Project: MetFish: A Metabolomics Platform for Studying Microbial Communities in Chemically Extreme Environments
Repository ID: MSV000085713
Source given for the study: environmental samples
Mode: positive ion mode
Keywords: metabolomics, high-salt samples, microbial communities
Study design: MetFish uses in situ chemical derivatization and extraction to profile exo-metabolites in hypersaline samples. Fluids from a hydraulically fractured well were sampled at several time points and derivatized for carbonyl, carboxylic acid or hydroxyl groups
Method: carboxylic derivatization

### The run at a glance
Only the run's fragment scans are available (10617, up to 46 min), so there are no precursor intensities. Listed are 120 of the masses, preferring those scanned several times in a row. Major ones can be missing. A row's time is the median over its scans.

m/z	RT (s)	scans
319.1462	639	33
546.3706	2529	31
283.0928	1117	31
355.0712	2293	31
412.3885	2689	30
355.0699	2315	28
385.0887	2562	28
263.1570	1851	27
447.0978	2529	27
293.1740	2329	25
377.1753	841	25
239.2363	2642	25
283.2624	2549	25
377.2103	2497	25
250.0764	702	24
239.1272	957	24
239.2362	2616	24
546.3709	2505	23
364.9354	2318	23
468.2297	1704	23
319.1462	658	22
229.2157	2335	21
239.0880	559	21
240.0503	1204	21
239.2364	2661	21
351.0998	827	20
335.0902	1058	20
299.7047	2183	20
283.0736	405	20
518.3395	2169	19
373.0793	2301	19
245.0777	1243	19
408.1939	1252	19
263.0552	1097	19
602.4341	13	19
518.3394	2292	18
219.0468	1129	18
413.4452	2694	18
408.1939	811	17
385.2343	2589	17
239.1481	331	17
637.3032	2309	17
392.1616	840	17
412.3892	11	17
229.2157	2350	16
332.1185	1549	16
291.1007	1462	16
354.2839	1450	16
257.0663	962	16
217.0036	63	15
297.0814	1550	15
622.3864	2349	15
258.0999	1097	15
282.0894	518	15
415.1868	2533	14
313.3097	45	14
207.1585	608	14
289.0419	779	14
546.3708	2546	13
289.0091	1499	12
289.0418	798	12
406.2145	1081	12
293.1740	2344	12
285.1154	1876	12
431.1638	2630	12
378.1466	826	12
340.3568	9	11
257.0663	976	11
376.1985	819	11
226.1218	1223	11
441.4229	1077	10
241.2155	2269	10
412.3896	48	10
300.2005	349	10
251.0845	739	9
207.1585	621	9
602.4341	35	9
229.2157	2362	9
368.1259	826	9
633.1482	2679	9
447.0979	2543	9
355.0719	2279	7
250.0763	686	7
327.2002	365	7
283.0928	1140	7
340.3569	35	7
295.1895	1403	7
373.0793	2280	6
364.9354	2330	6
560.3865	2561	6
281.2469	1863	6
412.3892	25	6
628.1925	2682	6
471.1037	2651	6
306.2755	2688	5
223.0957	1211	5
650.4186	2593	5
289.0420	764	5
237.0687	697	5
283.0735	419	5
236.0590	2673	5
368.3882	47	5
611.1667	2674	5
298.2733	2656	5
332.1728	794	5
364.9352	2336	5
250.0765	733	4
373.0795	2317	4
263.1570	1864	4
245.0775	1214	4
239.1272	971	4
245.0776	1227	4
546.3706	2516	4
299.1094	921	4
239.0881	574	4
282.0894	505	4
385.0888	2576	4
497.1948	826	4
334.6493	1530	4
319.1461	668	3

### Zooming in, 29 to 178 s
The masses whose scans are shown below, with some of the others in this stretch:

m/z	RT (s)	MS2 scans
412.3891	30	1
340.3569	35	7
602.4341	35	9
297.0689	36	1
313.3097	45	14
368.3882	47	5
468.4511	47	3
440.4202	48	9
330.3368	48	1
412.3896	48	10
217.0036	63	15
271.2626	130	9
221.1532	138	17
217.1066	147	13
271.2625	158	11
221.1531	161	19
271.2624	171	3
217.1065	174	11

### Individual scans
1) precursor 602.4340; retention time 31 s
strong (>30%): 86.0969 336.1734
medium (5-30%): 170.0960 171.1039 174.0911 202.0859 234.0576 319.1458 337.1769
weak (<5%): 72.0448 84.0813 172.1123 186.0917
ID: Ion C35H60N3O3S+, likely [M+H]+ of C35H59N3O3S; structure open. Class: Naphthalenes.
Annotated peaks: 336.1734 = C17H26N3O2S+ | 202.0859 = C12H12NO2+ | 174.0911 = C11H12NO+ | 170.0960 = C12H12N+ | 86.0969 = C5H12N+
Ranked candidates for C35H59N3O3S [M+H]+: CCCCCCCCCCCCCCCCCC(=O)NCCCCCNS(=O)(=O)c1cccc2c(N(C)C)cccc12 (in silico) 21% | other 79%

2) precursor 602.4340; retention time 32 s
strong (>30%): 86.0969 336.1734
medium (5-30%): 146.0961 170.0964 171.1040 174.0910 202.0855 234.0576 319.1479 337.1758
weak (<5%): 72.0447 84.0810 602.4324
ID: Ion C35H60N3O3S+, likely [M+H]+ of C35H59N3O3S; structure open. Class: Naphthalenes.
Annotated peaks: 602.4324 = precursor | 336.1734 = C17H26N3O2S+ | 174.0910 = C11H12NO+ | 170.0964 = C12H12N+ | 146.0961 = C10H12N+ | 86.0969 = C5H12N+
Ranked candidates for C35H59N3O3S [M+H]+: CCCCCCCCCCCCCCCCCC(=O)NCCCCCNS(=O)(=O)c1cccc2c(N(C)C)cccc12 (in silico) 21% | other 79%

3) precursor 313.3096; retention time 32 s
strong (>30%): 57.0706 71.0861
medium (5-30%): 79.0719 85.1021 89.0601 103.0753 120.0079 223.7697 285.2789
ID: Ion C20H41O2+, likely [M+H]+ of C20H40O2; structure open. Class: Fatty Acyls.
Annotated peaks: 285.2789 = C18H37O2+ loss of C2H4 | 103.0753 = C5H11O2+ | 85.1021 = C6H13+ | 71.0861 = C5H11+ | 57.0706 = C4H9+
Ranked candidates for C20H40O2 [M+H]+: ethyl stearate, CCCCCCCCCCCCCCCCCC(=O)OCC 32% | eicosanoate, CCCCCCCCCCCCCCCCCCCC(=O)O 10% | other 58%

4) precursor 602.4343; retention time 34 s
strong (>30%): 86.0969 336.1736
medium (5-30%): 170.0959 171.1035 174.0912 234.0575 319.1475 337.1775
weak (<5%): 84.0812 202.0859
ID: Ion C35H60N3O3S+, likely [M+H]+ of C35H59N3O3S; structure open. Class: Naphthalenes.
Annotated peaks: 336.1736 = C17H26N3O2S+ | 319.1475 = C17H23N2O2S+ | 174.0912 = C11H12NO+ | 170.0959 = C12H12N+ | 86.0969 = C5H12N+
Ranked candidates for C35H59N3O3S [M+H]+: CCCCCCCCCCCCCCCCCC(=O)NCCCCCNS(=O)(=O)c1cccc2c(N(C)C)cccc12 (in silico) 21% | other 79%

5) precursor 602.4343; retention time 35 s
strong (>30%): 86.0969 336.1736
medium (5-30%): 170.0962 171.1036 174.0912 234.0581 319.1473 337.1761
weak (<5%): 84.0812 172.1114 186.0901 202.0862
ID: Ion C35H60N3O3S+, likely [M+H]+ of C35H59N3O3S; structure open. Class: Naphthalenes.
Annotated peaks: 336.1736 = C17H26N3O2S+ | 319.1473 = C17H23N2O2S+ | 234.0581 = C12H12NO2S+ | 174.0912 = C11H12NO+ | 170.0962 = C12H12N+ | 86.0969 = C5H12N+
Ranked candidates for C35H59N3O3S [M+H]+: CCCCCCCCCCCCCCCCCC(=O)NCCCCCNS(=O)(=O)c1cccc2c(N(C)C)cccc12 (in silico) 21% | other 79%

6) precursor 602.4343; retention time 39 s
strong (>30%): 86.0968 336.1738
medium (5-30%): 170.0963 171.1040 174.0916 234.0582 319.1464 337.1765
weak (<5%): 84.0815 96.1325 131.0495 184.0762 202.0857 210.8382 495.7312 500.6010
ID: Ion C35H60N3O3S+, likely [M+H]+ of C35H59N3O3S; structure open. Class: Naphthalenes.
Annotated peaks: 336.1738 = C17H26N3O2S+ | 234.0582 = C12H12NO2S+ | 202.0857 = C12H12NO2+ | 174.0916 = C11H12NO+ | 171.1040 = C12H13N+• | 170.0963 = C12H12N+ | 86.0968 = C5H12N+
Ranked candidates for C35H59N3O3S [M+H]+: CCCCCCCCCCCCCCCCCC(=O)NCCCCCNS(=O)(=O)c1cccc2c(N(C)C)cccc12 (in silico) 21% | other 79%

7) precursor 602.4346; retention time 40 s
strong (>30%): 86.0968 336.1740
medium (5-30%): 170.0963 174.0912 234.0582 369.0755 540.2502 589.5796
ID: Ion C35H60N3O3S+, likely [M+H]+ of C35H59N3O3S; structure open. Class: Naphthalenes.
Annotated peaks: 336.1740 = C17H26N3O2S+ | 234.0582 = C12H12NO2S+ | 174.0912 = C11H12NO+ | 170.0963 = C12H12N+ | 86.0968 = C5H12N+
Ranked candidates for C35H59N3O3S [M+H]+: CCCCCCCCCCCCCCCCCC(=O)NCCCCCNS(=O)(=O)c1cccc2c(N(C)C)cccc12 (in silico) 21% | other 79%

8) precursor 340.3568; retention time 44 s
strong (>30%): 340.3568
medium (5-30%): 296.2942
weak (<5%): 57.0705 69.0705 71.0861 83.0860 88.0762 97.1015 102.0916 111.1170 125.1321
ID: Best ion formula, uncertain: C22H46NO+. This scan alone may not settle the call.
Annotated peaks: 340.3568 = precursor | 296.2942 = C19H38NO+ loss of C3H8 | 125.1321 = C9H17+ | 111.1170 = C8H15+ | 102.0916 = C5H12NO+ | 97.1015 = C7H13+ | 88.0762 = C4H10NO+ | 83.0860 = C6H11+ | 71.0861 = C5H11+ | 69.0705 = C5H9+ | 57.0705 = C4H9+

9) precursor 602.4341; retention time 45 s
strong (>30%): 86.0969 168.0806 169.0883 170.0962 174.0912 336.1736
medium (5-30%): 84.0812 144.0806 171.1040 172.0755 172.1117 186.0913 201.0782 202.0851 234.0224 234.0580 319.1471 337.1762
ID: Ion C35H60N3O3S+, likely [M+H]+ of C35H59N3O3S; structure open. Class: Naphthalenes.
Annotated peaks: 336.1736 = C17H26N3O2S+ | 319.1471 = C17H23N2O2S+ | 234.0580 = C12H12NO2S+ | 234.0224 = C11H8NO3S+ | 201.0782 = C12H11NO2+• | 186.0913 = C12H12NO+ | 174.0912 = C11H12NO+ | 172.1117 = C12H14N+ | 172.0755 = C11H10NO+ | 171.1040 = C12H13N+• | 170.0962 = C12H12N+ | 169.0883 = C12H11N+• | 144.0806 = C10H10N+ | 86.0969 = C5H12N+ | 84.0812 = C5H10N+
Ranked candidates for C35H59N3O3S [M+H]+: CCCCCCCCCCCCCCCCCC(=O)NCCCCCNS(=O)(=O)c1cccc2c(N(C)C)cccc12 (in silico) 21% | other 79%

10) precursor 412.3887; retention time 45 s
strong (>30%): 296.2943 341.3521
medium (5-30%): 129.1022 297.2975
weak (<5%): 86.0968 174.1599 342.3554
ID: Best ion formula, uncertain: C24H50N3O2+.
Annotated peaks: 341.3521 = C21H45N2O+ loss of C3H5NO | 296.2943 = C19H38NO+ | 129.1022 = C6H13N2O+

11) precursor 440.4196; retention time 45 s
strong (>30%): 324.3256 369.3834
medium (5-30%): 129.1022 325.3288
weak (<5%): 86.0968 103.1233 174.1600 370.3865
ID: Tentative formulas, best first: C26H54N3O2+ 0.83. Top candidate: [M+H]+ of C26H53N3O2. If C26H54N3O2+: assigned ions: 369.3834 C23H49N2O+, 324.3256 C21H42NO+, 129.1022 C6H13N2O+.

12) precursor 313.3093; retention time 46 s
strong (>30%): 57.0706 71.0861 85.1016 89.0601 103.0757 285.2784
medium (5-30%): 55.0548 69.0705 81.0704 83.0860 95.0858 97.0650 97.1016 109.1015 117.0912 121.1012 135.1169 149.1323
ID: Ion C20H41O2+, likely [M+H]+ of C20H40O2; structure open. Class: Fatty Acyls.
Annotated peaks: 285.2784 = C18H37O2+ loss of C2H4 | 149.1323 = C11H17+ | 135.1169 = C10H15+ | 121.1012 = C9H13+ | 117.0912 = C6H13O2+ | 109.1015 = C8H13+ | 103.0757 = C5H11O2+ | 97.1016 = C7H13+ | 97.0650 = C6H9O+ | 95.0858 = C7H11+ | 85.1016 = C6H13+ | 83.0860 = C6H11+ | 81.0704 = C6H9+ | 71.0861 = C5H11+ | 69.0705 = C5H9+ | 57.0706 = C4H9+ | 55.0548 = C4H7+

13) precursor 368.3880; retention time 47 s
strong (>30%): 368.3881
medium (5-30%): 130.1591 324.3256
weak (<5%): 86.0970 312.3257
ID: Best ion formula, uncertain: C24H50NO+.
Annotated peaks: 368.3881 = precursor | 324.3256 = C21H42NO+ loss of C3H8 | 312.3257 = C20H42NO+ loss of C4H8 | 130.1591 = C8H20N+
Ranked candidates for C24H49NO [M+H]+: N,N-dibutylhexadecanamide, CCCCCCCCCCCCCCCC(=O)N(CCCC)CCCC 16% | CCCCCCCCCCCCCCCC(=O)N(CC(C)C)CC(C)C (in silico) 3% | other 81%

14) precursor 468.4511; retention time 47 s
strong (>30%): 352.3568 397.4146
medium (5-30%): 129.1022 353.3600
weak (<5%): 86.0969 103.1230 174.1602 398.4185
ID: Tentative formulas, best first: C28H58N3O2+ 0.77. Top candidate: [M+H]+ of C28H57N3O2. If C28H58N3O2+: assigned product ions: 397.4146 C25H53N2O+, 352.3568 C23H46NO+, 174.1602 C8H20N3O+, 129.1022 C6H13N2O+.

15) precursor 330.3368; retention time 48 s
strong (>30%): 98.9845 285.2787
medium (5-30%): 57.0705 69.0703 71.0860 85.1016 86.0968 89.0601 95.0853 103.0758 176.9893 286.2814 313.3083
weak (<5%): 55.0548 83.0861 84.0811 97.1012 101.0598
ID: This mass peaks at the same time as that of scan 3, and the two masses fit one molecule, C20H40O2, as [M+H]+ there and [M+NH4]+ here. That would make the ion C20H44NO2+.
Annotated peaks: 285.2787 = C18H37O2+ loss of C2H7N | 103.0758 = C5H11O2+ | 95.0853 = C7H11+ | 86.0968 = C5H12N+ | 85.1016 = C6H13+ | 71.0860 = C5H11+ | 69.0703 = C5H9+ | 57.0705 = C4H9+

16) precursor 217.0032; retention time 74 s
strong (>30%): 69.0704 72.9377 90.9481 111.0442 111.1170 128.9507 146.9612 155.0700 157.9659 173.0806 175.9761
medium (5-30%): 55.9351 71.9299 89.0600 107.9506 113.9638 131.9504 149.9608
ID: Reads as inorganic or metal-containing ion.

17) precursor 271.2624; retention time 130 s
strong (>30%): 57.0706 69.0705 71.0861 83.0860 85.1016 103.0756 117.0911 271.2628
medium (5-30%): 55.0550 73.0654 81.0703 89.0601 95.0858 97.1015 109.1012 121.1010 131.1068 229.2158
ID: Ion C17H35O2+, likely [M+H]+ of C17H34O2; structure open. Class: Fatty Acyls.
Annotated peaks: 271.2628 = precursor | 229.2158 = C14H29O2+ loss of C3H6 | 131.1068 = C7H15O2+ | 121.1010 = C9H13+ | 117.0911 = C6H13O2+ | 109.1012 = C8H13+ | 103.0756 = C5H11O2+ | 97.1015 = C7H13+ | 95.0858 = C7H11+ | 85.1016 = C6H13+ | 83.0860 = C6H11+ | 81.0703 = C6H9+ | 73.0654 = C4H9O+ | 71.0861 = C5H11+ | 69.0705 = C5H9+ | 57.0706 = C4H9+ | 55.0550 = C4H7+
Ranked candidates for C17H34O2 [M+H]+: Methyl hexadecanoate, CCCCCCCCCCCCCCCC(=O)OC 38% | other 62%

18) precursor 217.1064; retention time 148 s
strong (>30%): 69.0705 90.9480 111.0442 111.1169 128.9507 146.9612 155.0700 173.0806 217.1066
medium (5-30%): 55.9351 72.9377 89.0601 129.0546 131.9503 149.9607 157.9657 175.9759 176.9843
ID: Best ion formula, uncertain: C10H17O5+. This scan alone may not settle the call.
Annotated peaks: 217.1066 = precursor | 173.0806 = C8H13O4+ loss of C2H4O | 155.0700 = C8H11O3+ loss of C2H6O2 | 129.0546 = C6H9O3+ loss of C4H8O2 | 111.1169 = C8H15+ | 111.0442 = C6H7O2+ | 89.0601 = C4H9O2+ | 69.0705 = C5H9+

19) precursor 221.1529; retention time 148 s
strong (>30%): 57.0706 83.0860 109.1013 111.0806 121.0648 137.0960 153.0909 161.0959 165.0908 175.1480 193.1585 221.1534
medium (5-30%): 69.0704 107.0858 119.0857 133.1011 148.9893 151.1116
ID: Ion formula C14H21O2+; adduct and structure open.
Annotated peaks: 221.1534 = precursor | 193.1585 = C13H21O+ loss of CO | 175.1480 = C13H19+ loss of CH2O2 | 165.0908 = C10H13O2+ loss of C4H8 | 161.0959 = C11H13O+ loss of C3H8O | 153.0909 = C9H13O2+ loss of C5H8 | 151.1116 = C10H15O+ loss of C4H6O | 137.0960 = C9H13O+ loss of C5H8O | 133.1011 = C10H13+ loss of C4H8O2 | 121.0648 = C8H9O+ | 119.0857 = C9H11+ | 111.0806 = C7H11O+ | 109.1013 = C8H13+ | 107.0858 = C8H11+ | 83.0860 = C6H11+ | 69.0704 = C5H9+ | 57.0706 = C4H9+

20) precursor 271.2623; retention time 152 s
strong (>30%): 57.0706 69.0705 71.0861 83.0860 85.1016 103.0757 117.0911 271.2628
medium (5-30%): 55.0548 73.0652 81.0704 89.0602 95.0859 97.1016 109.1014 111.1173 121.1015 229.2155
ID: Ion C17H35O2+, likely [M+H]+ of C17H34O2; structure open. Class: Fatty Acyls.
Annotated peaks: 271.2628 = precursor | 121.1015 = C9H13+ | 117.0911 = C6H13O2+ | 111.1173 = C8H15+ | 109.1014 = C8H13+ | 103.0757 = C5H11O2+ | 97.1016 = C7H13+ | 95.0859 = C7H11+ | 85.1016 = C6H13+ | 83.0860 = C6H11+ | 81.0704 = C6H9+ | 73.0652 = C4H9O+ | 71.0861 = C5H11+ | 69.0705 = C5H9+ | 57.0706 = C4H9+ | 55.0548 = C4H7+
Ranked candidates for C17H34O2 [M+H]+: Methyl hexadecanoate, CCCCCCCCCCCCCCCC(=O)OC 38% | other 62%

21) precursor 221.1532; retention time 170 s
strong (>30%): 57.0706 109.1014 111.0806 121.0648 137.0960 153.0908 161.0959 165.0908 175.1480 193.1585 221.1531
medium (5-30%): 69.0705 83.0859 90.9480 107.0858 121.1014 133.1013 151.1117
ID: Ion formula C14H21O2+; adduct and structure open.
Annotated peaks: 221.1531 = precursor | 193.1585 = C13H21O+ loss of CO | 175.1480 = C13H19+ loss of CH2O2 | 165.0908 = C10H13O2+ loss of C4H8 | 161.0959 = C11H13O+ loss of C3H8O | 153.0908 = C9H13O2+ loss of C5H8 | 151.1117 = C10H15O+ loss of C4H6O | 137.0960 = C9H13O+ loss of C5H8O | 133.1013 = C10H13+ loss of C4H8O2 | 121.1014 = C9H13+ | 121.0648 = C8H9O+ | 111.0806 = C7H11O+ | 109.1014 = C8H13+ | 107.0858 = C8H11+ | 83.0859 = C6H11+ | 69.0705 = C5H9+ | 57.0706 = C4H9+

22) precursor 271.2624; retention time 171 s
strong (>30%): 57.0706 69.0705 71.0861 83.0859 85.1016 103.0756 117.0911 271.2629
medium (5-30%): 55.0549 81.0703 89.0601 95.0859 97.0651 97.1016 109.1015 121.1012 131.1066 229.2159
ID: Ion C17H35O2+, likely [M+H]+ of C17H34O2; structure open. Class: Fatty Acyls.
Annotated peaks: 271.2629 = precursor | 229.2159 = C14H29O2+ loss of C3H6 | 131.1066 = C7H15O2+ | 121.1012 = C9H13+ | 117.0911 = C6H13O2+ | 109.1015 = C8H13+ | 103.0756 = C5H11O2+ | 97.1016 = C7H13+ | 97.0651 = C6H9O+ | 95.0859 = C7H11+ | 85.1016 = C6H13+ | 83.0859 = C6H11+ | 81.0703 = C6H9+ | 71.0861 = C5H11+ | 69.0705 = C5H9+ | 57.0706 = C4H9+ | 55.0549 = C4H7+
Ranked candidates for C17H34O2 [M+H]+: Methyl hexadecanoate, CCCCCCCCCCCCCCCC(=O)OC 38% | other 62%

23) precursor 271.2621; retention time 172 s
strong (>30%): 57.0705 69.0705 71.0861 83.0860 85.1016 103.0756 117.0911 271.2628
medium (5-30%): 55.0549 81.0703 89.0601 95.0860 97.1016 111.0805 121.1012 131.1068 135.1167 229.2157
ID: Ion C17H35O2+, likely [M+H]+ of C17H34O2; structure open. Class: Fatty Acyls.
Annotated peaks: 271.2628 = precursor | 229.2157 = C14H29O2+ loss of C3H6 | 135.1167 = C10H15+ | 131.1068 = C7H15O2+ | 121.1012 = C9H13+ | 117.0911 = C6H13O2+ | 111.0805 = C7H11O+ | 103.0756 = C5H11O2+ | 97.1016 = C7H13+ | 95.0860 = C7H11+ | 85.1016 = C6H13+ | 83.0860 = C6H11+ | 81.0703 = C6H9+ | 71.0861 = C5H11+ | 69.0705 = C5H9+ | 57.0705 = C4H9+ | 55.0549 = C4H7+
Ranked candidates for C17H34O2 [M+H]+: Methyl hexadecanoate, CCCCCCCCCCCCCCCC(=O)OC 38% | other 62%

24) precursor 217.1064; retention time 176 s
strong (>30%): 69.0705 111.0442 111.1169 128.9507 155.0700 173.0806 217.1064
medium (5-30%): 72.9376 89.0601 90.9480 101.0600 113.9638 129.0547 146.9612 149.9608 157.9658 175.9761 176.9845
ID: Ion C10H17O5+, likely [M+H]+ of C10H16O5; structure open.
Annotated peaks: 217.1064 = precursor | 173.0806 = C8H13O4+ loss of C2H4O | 155.0700 = C8H11O3+ loss of C2H6O2 | 129.0547 = C6H9O3+ loss of C4H8O2 | 111.1169 = C8H15+ | 111.0442 = C6H7O2+ | 101.0600 = C5H9O2+ | 89.0601 = C4H9O2+ | 69.0705 = C5H9+

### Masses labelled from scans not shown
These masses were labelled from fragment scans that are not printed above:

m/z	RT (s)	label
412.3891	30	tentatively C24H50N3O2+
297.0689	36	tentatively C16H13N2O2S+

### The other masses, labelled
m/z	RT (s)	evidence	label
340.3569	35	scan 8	tentatively C22H46NO+
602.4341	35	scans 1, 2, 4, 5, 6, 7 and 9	probably C35H59N3O3S [M+H]+
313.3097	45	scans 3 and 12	probably C20H40O2 [M+H]+
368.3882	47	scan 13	tentatively C24H50NO+
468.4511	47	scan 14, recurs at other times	not assigned (perhaps background, or a peak's tail)
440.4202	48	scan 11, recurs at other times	not assigned (perhaps background, or a peak's tail)
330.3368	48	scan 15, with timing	probably [M+NH4]+ of the molecule that gives 313.3097 (C20H40O2)
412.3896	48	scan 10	tentatively C24H50N3O2+
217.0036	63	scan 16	probably an inorganic or metal-containing ion
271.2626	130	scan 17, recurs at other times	probably C17H34O2 [M+H]+ (perhaps background, or a peak's tail)
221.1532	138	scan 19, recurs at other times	C14H21O2+ (perhaps background, or a peak's tail)
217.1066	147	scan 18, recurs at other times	tentatively C10H17O5+ (perhaps background, or a peak's tail)
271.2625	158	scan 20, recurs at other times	probably C17H34O2 [M+H]+ (perhaps background, or a peak's tail)
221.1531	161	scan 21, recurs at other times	C14H21O2+ (perhaps background, or a peak's tail)
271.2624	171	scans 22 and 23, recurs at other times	probably C17H34O2 [M+H]+ (perhaps background, or a peak's tail)
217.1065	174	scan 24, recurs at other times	probably C10H16O5 [M+H]+ (perhaps background, or a peak's tail)

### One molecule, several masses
- At 45 s, 2 masses probably come from one molecule, C20H40O2: 313.3097 [M+H]+ and 330.3368 [M+NH4]+.